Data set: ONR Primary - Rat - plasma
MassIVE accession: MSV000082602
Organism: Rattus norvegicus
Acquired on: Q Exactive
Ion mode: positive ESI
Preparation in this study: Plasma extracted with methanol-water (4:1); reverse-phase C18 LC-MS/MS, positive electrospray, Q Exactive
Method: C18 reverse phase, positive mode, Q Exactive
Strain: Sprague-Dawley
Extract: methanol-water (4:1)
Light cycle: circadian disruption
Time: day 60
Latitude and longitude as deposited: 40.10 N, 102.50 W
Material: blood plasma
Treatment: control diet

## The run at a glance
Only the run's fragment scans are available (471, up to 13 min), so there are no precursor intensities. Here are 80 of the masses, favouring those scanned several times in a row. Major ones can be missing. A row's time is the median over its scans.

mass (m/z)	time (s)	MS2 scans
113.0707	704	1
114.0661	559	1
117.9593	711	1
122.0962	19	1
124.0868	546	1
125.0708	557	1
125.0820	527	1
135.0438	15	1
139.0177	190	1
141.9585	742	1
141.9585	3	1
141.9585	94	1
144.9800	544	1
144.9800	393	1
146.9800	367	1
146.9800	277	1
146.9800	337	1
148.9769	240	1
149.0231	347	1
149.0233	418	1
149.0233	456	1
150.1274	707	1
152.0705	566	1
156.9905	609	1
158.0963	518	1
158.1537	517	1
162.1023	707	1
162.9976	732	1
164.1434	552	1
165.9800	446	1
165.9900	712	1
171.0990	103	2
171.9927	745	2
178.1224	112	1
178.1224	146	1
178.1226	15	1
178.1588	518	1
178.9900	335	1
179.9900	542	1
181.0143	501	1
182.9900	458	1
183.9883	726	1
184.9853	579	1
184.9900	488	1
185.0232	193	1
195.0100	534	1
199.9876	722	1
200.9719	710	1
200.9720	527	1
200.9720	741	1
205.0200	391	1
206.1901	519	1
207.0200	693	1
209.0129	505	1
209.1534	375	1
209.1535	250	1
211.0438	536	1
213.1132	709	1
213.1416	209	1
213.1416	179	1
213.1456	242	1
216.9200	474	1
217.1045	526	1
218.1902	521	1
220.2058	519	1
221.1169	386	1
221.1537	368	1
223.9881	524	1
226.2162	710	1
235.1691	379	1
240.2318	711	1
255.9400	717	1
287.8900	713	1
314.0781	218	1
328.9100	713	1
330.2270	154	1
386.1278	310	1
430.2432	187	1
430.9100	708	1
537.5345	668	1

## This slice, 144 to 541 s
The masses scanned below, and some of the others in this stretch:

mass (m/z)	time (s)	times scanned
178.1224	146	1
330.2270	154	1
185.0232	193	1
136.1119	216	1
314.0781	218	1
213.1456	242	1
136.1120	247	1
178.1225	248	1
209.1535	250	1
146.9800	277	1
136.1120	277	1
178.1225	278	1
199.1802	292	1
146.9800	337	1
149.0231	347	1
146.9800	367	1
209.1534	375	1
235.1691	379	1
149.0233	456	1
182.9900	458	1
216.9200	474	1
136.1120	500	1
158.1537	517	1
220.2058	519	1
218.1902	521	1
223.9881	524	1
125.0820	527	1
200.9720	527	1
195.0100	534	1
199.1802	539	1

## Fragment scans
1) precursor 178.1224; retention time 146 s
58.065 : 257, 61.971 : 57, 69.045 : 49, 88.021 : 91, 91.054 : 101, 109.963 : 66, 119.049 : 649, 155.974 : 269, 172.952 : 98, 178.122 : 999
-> Ion formula C11H16NO+; adduct and structure open. Confidence 1.00.
Candidates for C11H16NO [M]+, with the chance of each:
- trimethyl(phenacyl)azanium, C[N+](C)(C)CC(=O)c1ccccc1, p=0.23
- (3-formylphenyl)methyl-trimethylazanium, C[N+](C)(C)Cc1cccc(C=O)c1, p=0.18
- (2-formylphenyl)methyl-trimethylazanium, C[N+](C)(C)Cc1ccccc1C=O, p=0.17
- (4-formylphenyl)methyl-trimethylazanium, C[N+](C)(C)Cc1ccc(C=O)cc1, p=0.04
- not listed, p=0.38
Assigned peaks:
- 178.122 = precursor
- 119.049 = C8H7O+
- 91.054 = C7H7+
- 58.065 = C3H8N+

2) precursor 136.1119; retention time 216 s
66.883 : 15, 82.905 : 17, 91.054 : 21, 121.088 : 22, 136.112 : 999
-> Ion formula C9H14N+; adduct and structure open. Confidence 1.00.
Assigned peaks:
- 136.112 = precursor
- 121.088 = C8H11N+•
- 91.054 = C7H7+

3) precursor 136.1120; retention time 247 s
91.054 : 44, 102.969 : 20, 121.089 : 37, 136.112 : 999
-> Ion formula C9H14N+; adduct and structure open. Confidence 1.00.
Assigned peaks:
- 136.112 = precursor
- 121.089 = C8H11N+•
- 91.054 = C7H7+

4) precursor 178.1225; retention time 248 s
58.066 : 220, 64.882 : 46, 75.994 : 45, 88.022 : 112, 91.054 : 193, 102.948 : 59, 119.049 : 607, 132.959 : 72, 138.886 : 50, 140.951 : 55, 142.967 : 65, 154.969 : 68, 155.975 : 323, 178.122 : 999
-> Ion formula C11H16NO+; adduct and structure open. Confidence 1.00.
Candidates for C11H16NO [M]+, with the chance of each:
- trimethyl(phenacyl)azanium, C[N+](C)(C)CC(=O)c1ccccc1, p=0.23
- (3-formylphenyl)methyl-trimethylazanium, C[N+](C)(C)Cc1cccc(C=O)c1, p=0.18
- (2-formylphenyl)methyl-trimethylazanium, C[N+](C)(C)Cc1ccccc1C=O, p=0.17
- (4-formylphenyl)methyl-trimethylazanium, C[N+](C)(C)Cc1ccc(C=O)cc1, p=0.04
- not listed, p=0.38
Assigned peaks:
- 178.122 = precursor
- 119.049 = C8H7O+
- 91.054 = C7H7+
- 58.066 = C3H8N+

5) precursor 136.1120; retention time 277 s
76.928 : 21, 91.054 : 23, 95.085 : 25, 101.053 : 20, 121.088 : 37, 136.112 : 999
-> Ion formula C9H14N+; adduct and structure open. Confidence 1.00.
Assigned peaks:
- 136.112 = precursor
- 121.088 = C8H11N+•
- 95.085 = C7H11+
- 91.054 = C7H7+

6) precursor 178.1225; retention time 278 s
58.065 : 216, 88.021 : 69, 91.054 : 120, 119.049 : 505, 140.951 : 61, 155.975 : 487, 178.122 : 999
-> Ion formula C11H16NO+; adduct and structure open. Confidence 1.00.
Candidates for C11H16NO [M]+, with the chance of each:
- trimethyl(phenacyl)azanium, C[N+](C)(C)CC(=O)c1ccccc1, p=0.23
- (3-formylphenyl)methyl-trimethylazanium, C[N+](C)(C)Cc1cccc(C=O)c1, p=0.18
- (2-formylphenyl)methyl-trimethylazanium, C[N+](C)(C)Cc1ccccc1C=O, p=0.17
- (4-formylphenyl)methyl-trimethylazanium, C[N+](C)(C)Cc1ccc(C=O)cc1, p=0.04
- not listed, p=0.38
Assigned peaks:
- 178.122 = precursor
- 119.049 = C8H7O+
- 91.054 = C7H7+
- 58.065 = C3H8N+

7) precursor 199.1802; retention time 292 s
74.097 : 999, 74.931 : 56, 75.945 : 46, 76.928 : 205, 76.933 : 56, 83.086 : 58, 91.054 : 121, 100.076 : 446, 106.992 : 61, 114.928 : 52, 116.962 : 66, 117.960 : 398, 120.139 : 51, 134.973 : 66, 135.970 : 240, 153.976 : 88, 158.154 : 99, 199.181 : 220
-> Likely formula C11H22N2O ([M+H]+, ion C11H23N2O+). Confidence 0.92.
Candidates for C11H22N2O [M+H]+, with the chance of each:
- 3-cyclohexyl-1,1-diethylurea, CCN(CC)C(=O)NC1CCCCC1, p=0.38
- not listed, p=0.62
Assigned peaks:
- 199.181 = precursor
- 158.154 = C9H20NO+
- 100.076 = C5H10NO+
- 91.054 = C7H7+
- 83.086 = C6H11+
- 74.097 = C4H12N+

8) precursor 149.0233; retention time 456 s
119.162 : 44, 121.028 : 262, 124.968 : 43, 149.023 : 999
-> Ion formula C8H5O3+; adduct and structure open. Confidence 0.97.
Assigned peaks:
- 149.023 = precursor
- 121.028 = C7H5O2+

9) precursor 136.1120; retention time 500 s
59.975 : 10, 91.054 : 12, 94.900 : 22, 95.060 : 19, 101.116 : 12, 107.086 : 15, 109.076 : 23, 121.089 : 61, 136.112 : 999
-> Ion formula C9H14N+; adduct and structure open. Confidence 1.00.
Assigned peaks:
- 136.112 = precursor
- 121.089 = C8H11N+•
- 107.086 = C8H11+
- 91.054 = C7H7+

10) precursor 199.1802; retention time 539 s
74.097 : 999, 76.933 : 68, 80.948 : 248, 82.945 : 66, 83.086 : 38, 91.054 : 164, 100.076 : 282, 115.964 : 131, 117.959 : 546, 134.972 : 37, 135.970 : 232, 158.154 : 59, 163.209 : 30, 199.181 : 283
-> Likely formula C11H22N2O ([M+H]+, ion C11H23N2O+). Confidence 0.94.
Candidates for C11H22N2O [M+H]+, with the chance of each:
- 3-cyclohexyl-1,1-diethylurea, CCN(CC)C(=O)NC1CCCCC1, p=0.38
- not listed, p=0.62
Assigned peaks:
- 199.181 = precursor
- 158.154 = C9H20NO+
- 100.076 = C5H10NO+
- 91.054 = C7H7+
- 74.097 = C4H12N+

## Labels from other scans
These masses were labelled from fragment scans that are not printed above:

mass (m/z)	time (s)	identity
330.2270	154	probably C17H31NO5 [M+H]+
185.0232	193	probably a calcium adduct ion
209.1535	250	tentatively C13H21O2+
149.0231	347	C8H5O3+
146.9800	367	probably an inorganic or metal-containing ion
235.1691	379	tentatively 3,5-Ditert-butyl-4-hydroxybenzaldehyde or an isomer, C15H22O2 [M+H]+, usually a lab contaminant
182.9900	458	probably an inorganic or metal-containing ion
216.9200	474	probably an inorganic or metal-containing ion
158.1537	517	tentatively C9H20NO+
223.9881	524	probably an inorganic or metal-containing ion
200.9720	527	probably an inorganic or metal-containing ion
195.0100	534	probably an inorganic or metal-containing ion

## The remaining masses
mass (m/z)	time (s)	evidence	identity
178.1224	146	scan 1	C11H16NO+
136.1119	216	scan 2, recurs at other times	C9H14N+ (perhaps background, or a peak's tail)
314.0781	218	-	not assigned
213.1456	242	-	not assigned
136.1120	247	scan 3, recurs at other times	C9H14N+ (perhaps background, or a peak's tail)
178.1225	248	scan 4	C11H16NO+
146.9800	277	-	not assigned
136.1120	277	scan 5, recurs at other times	C9H14N+ (perhaps background, or a peak's tail)
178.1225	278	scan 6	C11H16NO+
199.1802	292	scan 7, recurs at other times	probably C11H22N2O [M+H]+ (perhaps background, or a peak's tail)
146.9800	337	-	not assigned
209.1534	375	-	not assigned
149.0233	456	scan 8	C8H5O3+
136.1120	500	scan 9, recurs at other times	C9H14N+ (perhaps background, or a peak's tail)
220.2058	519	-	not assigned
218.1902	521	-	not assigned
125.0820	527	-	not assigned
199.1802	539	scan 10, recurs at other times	probably C11H22N2O [M+H]+ (perhaps background, or a peak's tail)